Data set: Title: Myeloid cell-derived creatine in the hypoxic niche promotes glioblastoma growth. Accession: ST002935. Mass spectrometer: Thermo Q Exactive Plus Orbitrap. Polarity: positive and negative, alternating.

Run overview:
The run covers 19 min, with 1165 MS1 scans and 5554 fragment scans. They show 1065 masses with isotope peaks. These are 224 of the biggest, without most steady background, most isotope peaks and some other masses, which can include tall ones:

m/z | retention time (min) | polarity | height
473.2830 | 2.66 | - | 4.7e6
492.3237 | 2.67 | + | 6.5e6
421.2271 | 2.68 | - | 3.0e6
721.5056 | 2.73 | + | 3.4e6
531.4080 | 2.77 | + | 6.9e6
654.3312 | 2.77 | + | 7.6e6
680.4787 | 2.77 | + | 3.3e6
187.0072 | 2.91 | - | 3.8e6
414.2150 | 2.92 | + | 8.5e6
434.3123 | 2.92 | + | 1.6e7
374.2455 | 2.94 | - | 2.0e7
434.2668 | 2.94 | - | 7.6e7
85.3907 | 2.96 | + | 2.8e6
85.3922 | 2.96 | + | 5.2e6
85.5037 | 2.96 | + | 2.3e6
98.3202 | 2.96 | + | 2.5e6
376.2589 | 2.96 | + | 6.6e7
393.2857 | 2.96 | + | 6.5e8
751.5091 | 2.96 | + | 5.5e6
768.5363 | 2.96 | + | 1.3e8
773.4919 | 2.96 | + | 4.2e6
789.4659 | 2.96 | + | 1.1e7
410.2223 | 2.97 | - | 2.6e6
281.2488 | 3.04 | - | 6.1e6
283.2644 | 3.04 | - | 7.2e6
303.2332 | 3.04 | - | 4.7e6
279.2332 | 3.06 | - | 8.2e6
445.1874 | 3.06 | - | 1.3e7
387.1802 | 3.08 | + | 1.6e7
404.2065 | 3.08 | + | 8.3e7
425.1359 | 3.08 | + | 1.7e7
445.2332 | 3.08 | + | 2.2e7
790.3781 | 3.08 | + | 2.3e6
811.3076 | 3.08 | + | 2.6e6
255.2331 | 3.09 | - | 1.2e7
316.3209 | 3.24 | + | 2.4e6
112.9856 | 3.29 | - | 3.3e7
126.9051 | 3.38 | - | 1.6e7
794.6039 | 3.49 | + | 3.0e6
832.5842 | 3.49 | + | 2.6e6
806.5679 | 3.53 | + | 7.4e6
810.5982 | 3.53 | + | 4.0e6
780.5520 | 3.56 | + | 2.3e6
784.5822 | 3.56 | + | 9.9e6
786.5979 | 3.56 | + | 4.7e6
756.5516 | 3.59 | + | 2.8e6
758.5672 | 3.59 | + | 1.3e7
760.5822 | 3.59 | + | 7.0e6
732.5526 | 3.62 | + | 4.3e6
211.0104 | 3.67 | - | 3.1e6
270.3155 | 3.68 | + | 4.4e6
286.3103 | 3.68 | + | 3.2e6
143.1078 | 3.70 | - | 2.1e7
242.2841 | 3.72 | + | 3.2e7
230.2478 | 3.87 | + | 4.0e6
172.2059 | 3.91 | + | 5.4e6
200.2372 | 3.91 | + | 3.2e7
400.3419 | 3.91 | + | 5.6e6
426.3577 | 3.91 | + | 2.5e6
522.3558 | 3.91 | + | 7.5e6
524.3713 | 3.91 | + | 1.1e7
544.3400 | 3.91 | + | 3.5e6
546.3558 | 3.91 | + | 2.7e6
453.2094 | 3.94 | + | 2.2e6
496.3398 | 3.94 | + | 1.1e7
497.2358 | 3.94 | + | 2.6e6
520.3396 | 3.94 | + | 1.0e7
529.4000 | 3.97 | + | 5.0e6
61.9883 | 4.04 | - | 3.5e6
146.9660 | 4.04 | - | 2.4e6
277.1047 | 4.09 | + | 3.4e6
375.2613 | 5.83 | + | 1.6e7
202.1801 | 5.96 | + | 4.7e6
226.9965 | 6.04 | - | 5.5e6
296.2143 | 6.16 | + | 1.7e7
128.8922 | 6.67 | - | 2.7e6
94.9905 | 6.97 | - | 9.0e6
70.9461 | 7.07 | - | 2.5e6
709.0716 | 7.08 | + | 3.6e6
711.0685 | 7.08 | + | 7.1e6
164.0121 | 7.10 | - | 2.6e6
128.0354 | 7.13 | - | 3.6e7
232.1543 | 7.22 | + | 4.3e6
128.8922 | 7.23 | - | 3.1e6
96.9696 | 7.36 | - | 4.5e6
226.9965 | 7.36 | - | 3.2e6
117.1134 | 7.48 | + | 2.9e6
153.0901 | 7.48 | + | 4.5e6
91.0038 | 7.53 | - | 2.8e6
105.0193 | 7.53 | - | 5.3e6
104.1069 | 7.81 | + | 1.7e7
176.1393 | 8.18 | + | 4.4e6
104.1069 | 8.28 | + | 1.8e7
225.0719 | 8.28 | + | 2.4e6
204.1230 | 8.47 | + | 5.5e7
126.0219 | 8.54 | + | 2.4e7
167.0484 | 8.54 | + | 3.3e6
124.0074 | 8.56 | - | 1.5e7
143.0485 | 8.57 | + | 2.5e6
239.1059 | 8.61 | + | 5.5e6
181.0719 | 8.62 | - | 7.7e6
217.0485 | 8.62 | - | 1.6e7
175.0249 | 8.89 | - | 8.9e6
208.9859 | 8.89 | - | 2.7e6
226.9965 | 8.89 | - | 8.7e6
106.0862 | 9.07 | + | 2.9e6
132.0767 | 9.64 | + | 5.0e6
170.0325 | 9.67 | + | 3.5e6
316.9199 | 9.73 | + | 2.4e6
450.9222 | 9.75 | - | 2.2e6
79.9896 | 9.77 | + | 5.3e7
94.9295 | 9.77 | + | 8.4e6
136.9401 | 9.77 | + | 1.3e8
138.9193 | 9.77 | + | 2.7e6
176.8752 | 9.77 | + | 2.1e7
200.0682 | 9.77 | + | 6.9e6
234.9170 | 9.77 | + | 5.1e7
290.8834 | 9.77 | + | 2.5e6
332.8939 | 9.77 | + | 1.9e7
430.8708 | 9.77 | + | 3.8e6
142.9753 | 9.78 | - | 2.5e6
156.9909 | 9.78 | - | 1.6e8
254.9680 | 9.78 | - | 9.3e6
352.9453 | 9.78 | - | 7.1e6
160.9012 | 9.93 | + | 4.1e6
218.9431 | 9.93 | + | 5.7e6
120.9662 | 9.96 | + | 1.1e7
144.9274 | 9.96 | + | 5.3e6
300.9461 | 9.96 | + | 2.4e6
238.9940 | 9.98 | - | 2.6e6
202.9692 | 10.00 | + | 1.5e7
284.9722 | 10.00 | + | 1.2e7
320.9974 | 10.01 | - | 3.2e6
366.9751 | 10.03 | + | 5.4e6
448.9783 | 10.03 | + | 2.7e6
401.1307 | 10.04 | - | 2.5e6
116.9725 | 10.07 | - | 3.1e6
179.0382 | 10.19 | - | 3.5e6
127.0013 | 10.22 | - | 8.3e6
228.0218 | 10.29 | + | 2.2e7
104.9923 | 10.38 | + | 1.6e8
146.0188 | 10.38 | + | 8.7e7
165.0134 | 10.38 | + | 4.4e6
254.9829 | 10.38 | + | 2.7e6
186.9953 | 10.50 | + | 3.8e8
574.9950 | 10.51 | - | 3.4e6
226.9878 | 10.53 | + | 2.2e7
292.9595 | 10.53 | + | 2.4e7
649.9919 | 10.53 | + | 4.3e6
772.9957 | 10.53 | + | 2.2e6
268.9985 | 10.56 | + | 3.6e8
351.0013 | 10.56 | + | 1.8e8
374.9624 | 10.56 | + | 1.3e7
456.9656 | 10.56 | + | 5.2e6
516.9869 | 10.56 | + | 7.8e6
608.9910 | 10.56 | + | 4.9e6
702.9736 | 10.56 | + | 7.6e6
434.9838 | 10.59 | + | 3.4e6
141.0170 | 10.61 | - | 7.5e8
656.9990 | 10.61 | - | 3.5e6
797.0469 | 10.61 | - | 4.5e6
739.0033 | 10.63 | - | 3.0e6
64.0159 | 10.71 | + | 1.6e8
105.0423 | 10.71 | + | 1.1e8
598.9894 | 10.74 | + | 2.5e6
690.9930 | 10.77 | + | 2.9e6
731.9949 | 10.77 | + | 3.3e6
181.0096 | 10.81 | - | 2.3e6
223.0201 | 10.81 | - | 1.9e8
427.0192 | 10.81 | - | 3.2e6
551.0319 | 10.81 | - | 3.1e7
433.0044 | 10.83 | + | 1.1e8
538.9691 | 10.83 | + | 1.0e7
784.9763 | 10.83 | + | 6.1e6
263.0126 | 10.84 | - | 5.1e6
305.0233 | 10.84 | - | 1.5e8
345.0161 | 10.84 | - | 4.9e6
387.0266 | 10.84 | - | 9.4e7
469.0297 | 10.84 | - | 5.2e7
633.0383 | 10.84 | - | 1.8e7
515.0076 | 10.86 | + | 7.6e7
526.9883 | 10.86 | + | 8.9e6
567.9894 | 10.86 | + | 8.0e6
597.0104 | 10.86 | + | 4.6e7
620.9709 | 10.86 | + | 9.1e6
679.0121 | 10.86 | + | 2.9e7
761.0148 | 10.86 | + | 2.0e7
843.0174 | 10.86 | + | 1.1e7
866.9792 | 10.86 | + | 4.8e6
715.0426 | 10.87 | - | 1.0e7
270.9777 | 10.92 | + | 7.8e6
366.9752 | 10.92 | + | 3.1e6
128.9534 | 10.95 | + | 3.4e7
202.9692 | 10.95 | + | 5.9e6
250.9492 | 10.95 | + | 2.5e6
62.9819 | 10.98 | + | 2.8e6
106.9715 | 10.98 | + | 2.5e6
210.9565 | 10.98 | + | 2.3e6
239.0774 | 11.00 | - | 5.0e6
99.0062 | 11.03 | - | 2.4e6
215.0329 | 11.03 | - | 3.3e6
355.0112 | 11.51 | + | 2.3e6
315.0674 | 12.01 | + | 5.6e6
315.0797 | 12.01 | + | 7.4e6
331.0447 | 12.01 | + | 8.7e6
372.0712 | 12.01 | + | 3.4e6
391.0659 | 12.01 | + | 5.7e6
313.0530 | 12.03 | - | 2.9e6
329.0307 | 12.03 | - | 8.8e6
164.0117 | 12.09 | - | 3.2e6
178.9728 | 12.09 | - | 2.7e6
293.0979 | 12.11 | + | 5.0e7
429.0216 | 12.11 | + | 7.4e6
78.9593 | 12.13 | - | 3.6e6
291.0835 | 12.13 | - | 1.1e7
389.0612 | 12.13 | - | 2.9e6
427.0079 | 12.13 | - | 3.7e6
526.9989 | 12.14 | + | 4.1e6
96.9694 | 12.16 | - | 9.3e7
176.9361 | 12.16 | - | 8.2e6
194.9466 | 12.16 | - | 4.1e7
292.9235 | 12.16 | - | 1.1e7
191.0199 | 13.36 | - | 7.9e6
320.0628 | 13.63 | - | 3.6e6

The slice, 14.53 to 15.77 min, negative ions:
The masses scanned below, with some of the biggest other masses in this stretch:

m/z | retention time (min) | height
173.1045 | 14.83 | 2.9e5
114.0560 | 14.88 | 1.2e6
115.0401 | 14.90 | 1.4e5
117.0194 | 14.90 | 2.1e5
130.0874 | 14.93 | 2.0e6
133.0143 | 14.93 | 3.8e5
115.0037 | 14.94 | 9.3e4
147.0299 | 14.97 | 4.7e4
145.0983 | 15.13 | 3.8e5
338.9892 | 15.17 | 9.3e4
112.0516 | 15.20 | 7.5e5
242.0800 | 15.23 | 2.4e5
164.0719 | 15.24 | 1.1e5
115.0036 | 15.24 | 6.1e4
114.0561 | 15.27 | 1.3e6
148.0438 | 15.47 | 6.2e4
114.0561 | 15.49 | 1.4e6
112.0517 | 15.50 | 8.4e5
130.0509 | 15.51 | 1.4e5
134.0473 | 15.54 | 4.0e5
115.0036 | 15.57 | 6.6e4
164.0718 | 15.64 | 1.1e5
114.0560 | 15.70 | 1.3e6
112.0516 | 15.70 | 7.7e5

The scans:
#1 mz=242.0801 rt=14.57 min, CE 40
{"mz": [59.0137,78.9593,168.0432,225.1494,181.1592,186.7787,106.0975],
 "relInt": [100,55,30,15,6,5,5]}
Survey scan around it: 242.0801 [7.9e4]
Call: Ion formula C7H17NO6P-; adduct and structure open.
Peaks:
  59.0137: C2H3O2-
  78.9593: O3P-
  168.0432: C4H11NO4P- loss of C3H6O2

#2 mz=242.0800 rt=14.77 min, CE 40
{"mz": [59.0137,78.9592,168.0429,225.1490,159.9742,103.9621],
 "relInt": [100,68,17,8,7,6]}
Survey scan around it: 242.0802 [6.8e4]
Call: Ion formula C7H17NO6P-; adduct and structure open.
Peaks:
  59.0137: C2H3O2-
  78.9592: O3P-
  168.0429: C4H11NO4P- loss of C3H6O2

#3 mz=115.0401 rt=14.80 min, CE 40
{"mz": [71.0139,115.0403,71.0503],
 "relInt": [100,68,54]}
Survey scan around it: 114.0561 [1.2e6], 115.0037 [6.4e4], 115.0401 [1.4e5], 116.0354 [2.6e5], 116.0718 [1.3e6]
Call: Likely formula C5H8O3 ([M-H]-, ion C5H7O3-).
Peaks:
  71.0139: C3H3O2- loss of C2H4O
  71.0503: C4H7O- loss of CO2
  115.0403: precursor
Possible structures for C5H8O3 [M-H]- (probability):
  3-ethenoxypropanoic acid, C=COCCC(=O)O 4%
  3-hydroxycyclobutane-1-carboxylic acid, O=C(O)C1CC(O)C1 4%
  4-methyloxetane-2-carboxylic acid, CC1CC(C(=O)O)O1 4%
  3-hydroxy-2-methylidenebutanoic acid, C=C(C(=O)O)C(C)O 3%
  other 85%

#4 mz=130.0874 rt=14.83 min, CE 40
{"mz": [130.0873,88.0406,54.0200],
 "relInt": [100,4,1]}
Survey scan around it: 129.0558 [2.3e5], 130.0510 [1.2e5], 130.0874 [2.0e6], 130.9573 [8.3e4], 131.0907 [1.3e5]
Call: Ion formula C6H12NO2-; adduct and structure open. This scan alone may not settle the call.
Peaks:
  88.0406: C3H6NO2- loss of C3H6
  130.0873: precursor

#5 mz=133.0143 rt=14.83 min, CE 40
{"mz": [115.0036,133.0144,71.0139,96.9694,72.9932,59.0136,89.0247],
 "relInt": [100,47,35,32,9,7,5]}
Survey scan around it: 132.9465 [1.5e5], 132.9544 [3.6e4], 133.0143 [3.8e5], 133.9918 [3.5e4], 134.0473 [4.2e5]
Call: Ion formula C4H5O5-; adduct and structure open.
Peaks:
  59.0136: C2H3O2- loss of C2H2O3
  71.0139: C3H3O2- loss of CH2O3
  72.9932: C2HO3- loss of C2H4O2
  89.0247: C3H5O3- loss of CO2
  115.0036: C4H3O4- loss of H2O
  133.0144: precursor

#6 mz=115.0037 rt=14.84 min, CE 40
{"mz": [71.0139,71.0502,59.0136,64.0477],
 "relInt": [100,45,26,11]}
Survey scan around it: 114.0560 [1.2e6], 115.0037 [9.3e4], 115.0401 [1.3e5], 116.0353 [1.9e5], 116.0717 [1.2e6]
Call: [M-H]- of C4H4O4; a weak lead is Fumaric acid, O=C(O)C=CC(=O)O or something close to it. The spectrum may be mixed.
Peaks:
  59.0136: C2H3O2- loss of C2O2
  71.0139: C3H3O2- loss of CO2
Possible structures for C4H4O4 [M-H]- (probability):
  Fumaric acid, O=C(O)C=CC(=O)O 45%
  other 55%

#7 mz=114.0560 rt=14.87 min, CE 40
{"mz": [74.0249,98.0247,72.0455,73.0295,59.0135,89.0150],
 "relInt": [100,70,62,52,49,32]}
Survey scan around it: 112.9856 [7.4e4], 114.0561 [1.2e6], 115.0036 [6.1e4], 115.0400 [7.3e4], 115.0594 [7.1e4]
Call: Likely formula C5H9NO2 ([M-H]-, ion C5H8NO2-).
Peaks:
  59.0135: C2H3O2- loss of C3H5N
  72.0455: C3H6NO- loss of C2H2O
  73.0295: C3H5O2- loss of C2H3N
  74.0249: C2H4NO2- loss of C3H4
  98.0247: C4H4NO2- loss of CH4
Possible structures for C5H9NO2 [M-H]- (probability):
  N-Methyldiacetamide, CC(=O)N(C)C(C)=O 7%
  2-(prop-1-en-2-ylamino)acetic acid, C=C(C)NCC(=O)O 7%
  N-hydroxy-N-prop-1-en-2-ylacetamide, C=C(C)N(O)C(C)=O 3%
  N-(2-oxopropyl)acetamide, CC(=O)CNC(C)=O 3%
  other 80%

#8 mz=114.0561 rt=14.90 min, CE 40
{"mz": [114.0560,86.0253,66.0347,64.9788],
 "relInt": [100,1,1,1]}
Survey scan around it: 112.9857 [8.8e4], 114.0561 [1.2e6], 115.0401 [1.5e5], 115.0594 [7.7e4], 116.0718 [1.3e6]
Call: Likely formula C5H9NO2 ([M-H]-, ion C5H8NO2-).
Peaks:
  66.0347: C4H4N- loss of CH4O2
  86.0253: C3H4NO2- loss of C2H4
  114.0560: precursor

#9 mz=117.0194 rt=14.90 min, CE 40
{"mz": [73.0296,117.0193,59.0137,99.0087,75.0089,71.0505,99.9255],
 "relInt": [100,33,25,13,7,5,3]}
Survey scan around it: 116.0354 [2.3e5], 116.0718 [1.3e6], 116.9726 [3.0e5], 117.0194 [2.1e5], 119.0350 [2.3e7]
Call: Ion formula C4H5O4-; adduct and structure open.
Peaks:
  59.0137: C2H3O2- loss of C2H2O2
  73.0296: C3H5O2- loss of CO2
  75.0089: C2H3O3- loss of C2H2O
  99.0087: C4H3O3- loss of H2O
  117.0193: precursor

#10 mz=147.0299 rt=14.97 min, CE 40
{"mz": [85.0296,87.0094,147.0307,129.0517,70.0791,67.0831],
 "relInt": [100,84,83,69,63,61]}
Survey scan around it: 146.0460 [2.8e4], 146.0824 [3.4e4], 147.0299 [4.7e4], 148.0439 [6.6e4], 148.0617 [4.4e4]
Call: Ion formula C5H7O5-; adduct and structure open.

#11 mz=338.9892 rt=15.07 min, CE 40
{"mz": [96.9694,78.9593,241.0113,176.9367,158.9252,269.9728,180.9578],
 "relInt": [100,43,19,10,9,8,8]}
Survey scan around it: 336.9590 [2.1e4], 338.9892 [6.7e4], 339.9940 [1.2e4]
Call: Likely formula C6H14O12P2 ([M-H]-, ion C6H13O12P2-). Likely class: Organooxygen compounds.
Peaks:
  78.9593: O3P-
  96.9694: H2O4P-
  241.0113: C6H10O8P- loss of H3PO4

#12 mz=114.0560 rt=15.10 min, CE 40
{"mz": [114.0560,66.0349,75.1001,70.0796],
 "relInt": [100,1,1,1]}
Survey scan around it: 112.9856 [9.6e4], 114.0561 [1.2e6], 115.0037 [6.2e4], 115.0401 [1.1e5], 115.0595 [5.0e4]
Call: Likely formula C5H9NO2 ([M-H]-, ion C5H8NO2-).

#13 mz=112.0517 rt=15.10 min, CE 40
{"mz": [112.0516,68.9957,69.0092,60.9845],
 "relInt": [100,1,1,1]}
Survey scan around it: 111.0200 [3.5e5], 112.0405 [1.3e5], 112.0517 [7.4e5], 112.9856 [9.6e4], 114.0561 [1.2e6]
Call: Ion formula probably C4H6N3O-.

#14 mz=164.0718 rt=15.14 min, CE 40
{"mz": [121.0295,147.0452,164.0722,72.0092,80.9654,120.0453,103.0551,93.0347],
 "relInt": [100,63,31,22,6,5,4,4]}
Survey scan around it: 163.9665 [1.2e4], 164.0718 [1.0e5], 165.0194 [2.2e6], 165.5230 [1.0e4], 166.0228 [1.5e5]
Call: Tentatively Phenylalanine, NC(Cc1ccccc1)C(=O)O (C9H11NO2, [M-H]-).
Peaks:
  72.0092: C2H2NO2- loss of C7H8
  93.0347: C6H5O- loss of C3H5NO
  103.0551: C8H7- loss of CH3NO2
  120.0453: C7H6NO- loss of C2H4O
  121.0295: C7H5O2- loss of C2H5N
  147.0452: C9H7O2- loss of NH3
  164.0722: precursor
Possible structures for C9H11NO2 [M-H]- (probability):
  Phenylalanine, NC(Cc1ccccc1)C(=O)O 54%
  other 46%

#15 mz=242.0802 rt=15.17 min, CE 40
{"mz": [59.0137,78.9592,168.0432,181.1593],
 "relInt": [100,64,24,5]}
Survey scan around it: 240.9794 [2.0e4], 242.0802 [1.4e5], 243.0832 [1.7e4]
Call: Ion formula C7H17NO6P-; adduct and structure open.
Peaks:
  59.0137: C2H3O2-
  78.9592: O3P-
  168.0432: C4H11NO4P- loss of C3H6O2

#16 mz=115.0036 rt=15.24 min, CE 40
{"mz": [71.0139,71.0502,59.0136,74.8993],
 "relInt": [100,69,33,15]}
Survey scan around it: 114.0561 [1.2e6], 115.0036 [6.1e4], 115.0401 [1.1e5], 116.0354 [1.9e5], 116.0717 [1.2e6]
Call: [M-H]- of C4H4O4; a weak lead is Fumaric acid, O=C(O)C=CC(=O)O or something close to it. The spectrum may be mixed.
Peaks:
  59.0136: C2H3O2- loss of C2O2
  71.0139: C3H3O2- loss of CO2
Possible structures for C4H4O4 [M-H]- (probability):
  Fumaric acid, O=C(O)C=CC(=O)O 45%
  other 55%

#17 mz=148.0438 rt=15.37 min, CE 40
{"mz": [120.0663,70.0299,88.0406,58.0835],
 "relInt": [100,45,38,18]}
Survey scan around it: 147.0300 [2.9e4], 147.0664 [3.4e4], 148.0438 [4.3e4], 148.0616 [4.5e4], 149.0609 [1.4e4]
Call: Ion formula C5H10NO2S-; adduct and structure open. Some main peaks are unassigned, so the spectrum may be mixed. The spectrum may be mixed.

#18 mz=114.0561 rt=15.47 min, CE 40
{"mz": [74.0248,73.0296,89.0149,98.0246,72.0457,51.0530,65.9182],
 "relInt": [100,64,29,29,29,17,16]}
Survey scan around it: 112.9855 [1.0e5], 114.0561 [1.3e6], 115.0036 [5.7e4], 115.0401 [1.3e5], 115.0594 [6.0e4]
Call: Likely formula C5H9NO2 ([M-H]-, ion C5H8NO2-).
Peaks:
  72.0457: C3H6NO- loss of C2H2O
  73.0296: C3H5O2- loss of C2H3N
  74.0248: C2H4NO2- loss of C3H4
  98.0246: C4H4NO2- loss of CH4
Possible structures for C5H9NO2 [M-H]- (probability):
  N-Methyldiacetamide, CC(=O)N(C)C(C)=O 6%
  2-(prop-1-en-2-ylamino)acetic acid, C=C(C)NCC(=O)O 6%
  N-hydroxy-N-prop-1-en-2-ylacetamide, C=C(C)N(O)C(C)=O 3%
  N-(2-oxopropyl)acetamide, CC(=O)CNC(C)=O 3%
  other 82%

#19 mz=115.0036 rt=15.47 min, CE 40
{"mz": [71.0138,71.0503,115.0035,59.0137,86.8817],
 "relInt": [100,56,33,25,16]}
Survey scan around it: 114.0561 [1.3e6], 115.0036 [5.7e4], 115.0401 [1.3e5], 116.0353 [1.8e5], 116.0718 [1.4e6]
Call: [M-H]- of C4H4O4; a weak lead is Fumaric acid, O=C(O)C=CC(=O)O or something close to it. The spectrum may be mixed.
Peaks:
  59.0137: C2H3O2- loss of C2O2
  71.0138: C3H3O2- loss of CO2
  115.0035: precursor
Possible structures for C4H4O4 [M-H]- (probability):
  Fumaric acid, O=C(O)C=CC(=O)O 45%
  other 55%

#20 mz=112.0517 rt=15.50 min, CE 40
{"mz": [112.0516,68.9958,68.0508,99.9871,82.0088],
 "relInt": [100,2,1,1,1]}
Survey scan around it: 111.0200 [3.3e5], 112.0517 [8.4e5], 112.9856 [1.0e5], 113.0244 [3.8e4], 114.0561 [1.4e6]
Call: Ion formula probably C4H6N3O-.

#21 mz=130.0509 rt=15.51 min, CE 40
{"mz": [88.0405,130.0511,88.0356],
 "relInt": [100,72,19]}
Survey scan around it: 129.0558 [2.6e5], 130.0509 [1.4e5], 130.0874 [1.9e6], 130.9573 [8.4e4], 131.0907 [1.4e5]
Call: Likely formula C5H9NO3 ([M-H]-, ion C5H8NO3-). Likely class: Carboxylic acids and derivatives. This scan alone may not settle the call. The spectrum may be mixed.
Peaks:
  88.0405: C3H6NO2- loss of C2H2O
  130.0511: precursor
Possible structures for C5H9NO3 [M-H]- (probability):
  N-acetylalanine, CC(=O)NC(C)C(=O)O 46%
  N-Acetyl-beta-alanine, CC(=O)NCCC(=O)O 16%
  other 38%

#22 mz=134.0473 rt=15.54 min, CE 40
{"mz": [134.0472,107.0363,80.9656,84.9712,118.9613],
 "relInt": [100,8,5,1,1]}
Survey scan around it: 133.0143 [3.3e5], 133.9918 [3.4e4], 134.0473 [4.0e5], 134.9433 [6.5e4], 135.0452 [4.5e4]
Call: Ion formula C5H4N5-; adduct and structure open.

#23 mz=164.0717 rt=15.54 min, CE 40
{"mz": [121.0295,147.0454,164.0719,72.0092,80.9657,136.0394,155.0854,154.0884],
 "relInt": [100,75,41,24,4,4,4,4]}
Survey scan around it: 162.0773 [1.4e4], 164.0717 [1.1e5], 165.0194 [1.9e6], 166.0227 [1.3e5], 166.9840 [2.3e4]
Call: Tentatively Phenylalanine, NC(Cc1ccccc1)C(=O)O (C9H11NO2, [M-H]-).
Peaks:
  72.0092: C2H2NO2- loss of C7H8
  121.0295: C7H5O2- loss of C2H5N
  136.0394: C7H6NO2- loss of C2H4
  147.0454: C9H7O2- loss of NH3
  164.0719: precursor
Possible structures for C9H11NO2 [M-H]- (probability):
  Phenylalanine, NC(Cc1ccccc1)C(=O)O 54%
  other 46%

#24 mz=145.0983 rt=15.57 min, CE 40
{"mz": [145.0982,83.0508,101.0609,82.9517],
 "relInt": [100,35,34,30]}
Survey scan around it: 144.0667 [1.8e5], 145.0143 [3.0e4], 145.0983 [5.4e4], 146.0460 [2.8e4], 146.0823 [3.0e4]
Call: Likely formula C6H14N2O2 ([M-H]-, ion C6H13N2O2-). The spectrum may be mixed.
Peaks:
  83.0508: C5H7O- loss of CH6N2O
  101.0609: C5H9O2- loss of CH4N2
  145.0982: precursor

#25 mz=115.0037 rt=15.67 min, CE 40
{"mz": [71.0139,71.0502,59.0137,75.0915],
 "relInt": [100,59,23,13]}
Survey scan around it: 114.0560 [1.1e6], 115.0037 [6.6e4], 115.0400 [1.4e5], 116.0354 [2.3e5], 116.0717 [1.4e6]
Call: [M-H]- of C4H4O4; a weak lead is Fumaric acid, O=C(O)C=CC(=O)O or something close to it. The spectrum may be mixed.
Peaks:
  59.0137: C2H3O2- loss of C2O2
  71.0139: C3H3O2- loss of CO2
Possible structures for C4H4O4 [M-H]- (probability):
  Fumaric acid, O=C(O)C=CC(=O)O 45%
  other 55%

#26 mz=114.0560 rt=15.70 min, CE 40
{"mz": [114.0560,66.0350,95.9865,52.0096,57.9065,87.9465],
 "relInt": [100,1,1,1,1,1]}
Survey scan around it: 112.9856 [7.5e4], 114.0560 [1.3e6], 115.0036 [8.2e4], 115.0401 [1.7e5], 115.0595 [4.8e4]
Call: Likely formula C5H9NO2 ([M-H]-, ion C5H8NO2-).

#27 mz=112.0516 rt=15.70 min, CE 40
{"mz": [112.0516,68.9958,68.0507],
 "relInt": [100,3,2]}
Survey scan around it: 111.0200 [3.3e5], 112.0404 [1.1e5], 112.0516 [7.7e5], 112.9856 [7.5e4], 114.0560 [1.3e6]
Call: Likely formula C4H7N3O ([M-H]-, ion C4H6N3O-).

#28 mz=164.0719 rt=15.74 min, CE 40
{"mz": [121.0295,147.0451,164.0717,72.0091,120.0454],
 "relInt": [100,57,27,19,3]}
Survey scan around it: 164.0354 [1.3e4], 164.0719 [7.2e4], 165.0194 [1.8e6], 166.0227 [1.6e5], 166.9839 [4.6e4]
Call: Tentatively Phenylalanine, NC(Cc1ccccc1)C(=O)O (C9H11NO2, [M-H]-).
Peaks:
  72.0091: C2H2NO2- loss of C7H8
  121.0295: C7H5O2- loss of C2H5N
  147.0451: C9H7O2- loss of NH3
  164.0717: precursor
Possible structures for C9H11NO2 [M-H]- (probability):
  Phenylalanine, NC(Cc1ccccc1)C(=O)O 54%
  other 46%

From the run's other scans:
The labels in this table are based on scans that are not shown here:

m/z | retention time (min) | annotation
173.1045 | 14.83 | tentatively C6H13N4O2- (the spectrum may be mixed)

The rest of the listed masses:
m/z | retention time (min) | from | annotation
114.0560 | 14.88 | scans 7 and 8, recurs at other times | probably C5H9NO2 [M-H]- (perhaps background, or a peak's tail)
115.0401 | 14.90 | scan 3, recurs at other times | probably C5H8O3 [M-H]- (perhaps background, or a peak's tail)
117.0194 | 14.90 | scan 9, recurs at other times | C4H5O4- (perhaps background, or a peak's tail)
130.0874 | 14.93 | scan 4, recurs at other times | probably C6H12NO2- (perhaps background, or a peak's tail)
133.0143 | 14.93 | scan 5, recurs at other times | C4H5O5- (perhaps background, or a peak's tail)
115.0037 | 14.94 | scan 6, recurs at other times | tentatively Fumaric acid or an isomer, C4H4O4 [M-H]- (the spectrum may be mixed) (perhaps background, or a peak's tail)
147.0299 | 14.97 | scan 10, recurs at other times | probably C5H7O5- (perhaps background, or a peak's tail)
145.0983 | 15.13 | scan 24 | probably C6H14N2O2 [M-H]- (the spectrum may be mixed)
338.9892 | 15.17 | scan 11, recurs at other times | probably C6H14O12P2 [M-H]- (perhaps background, or a peak's tail)
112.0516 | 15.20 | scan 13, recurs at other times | tentatively C4H6N3O- (perhaps background, or a peak's tail)
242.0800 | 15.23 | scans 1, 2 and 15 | C7H17NO6P-
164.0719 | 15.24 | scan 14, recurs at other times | tentatively Phenylalanine, C9H11NO2 [M-H]- (perhaps background, or a peak's tail)
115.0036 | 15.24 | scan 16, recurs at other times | tentatively Fumaric acid or an isomer, C4H4O4 [M-H]- (the spectrum may be mixed) (perhaps background, or a peak's tail)
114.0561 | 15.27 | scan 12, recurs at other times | probably C5H9NO2 [M-H]- (perhaps background, or a peak's tail)
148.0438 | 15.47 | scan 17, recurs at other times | probably C5H10NO2S- (the spectrum may be mixed) (perhaps background, or a peak's tail)
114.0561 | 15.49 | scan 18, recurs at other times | probably C5H9NO2 [M-H]- (perhaps background, or a peak's tail)
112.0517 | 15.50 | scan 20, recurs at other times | tentatively C4H6N3O- (perhaps background, or a peak's tail)
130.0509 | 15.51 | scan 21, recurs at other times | probably C5H9NO3 [M-H]- (the spectrum may be mixed) (perhaps background, or a peak's tail)
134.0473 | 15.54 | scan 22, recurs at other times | probably C5H4N5- (perhaps background, or a peak's tail)
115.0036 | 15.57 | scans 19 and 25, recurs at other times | tentatively Fumaric acid or an isomer, C4H4O4 [M-H]- (the spectrum may be mixed) (perhaps background, or a peak's tail)
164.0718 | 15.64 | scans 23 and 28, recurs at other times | tentatively Phenylalanine, C9H11NO2 [M-H]- (perhaps background, or a peak's tail)
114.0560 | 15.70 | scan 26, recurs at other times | probably C5H9NO2 [M-H]- (perhaps background, or a peak's tail)
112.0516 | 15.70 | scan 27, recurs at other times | probably C4H7N3O [M-H]- (perhaps background, or a peak's tail)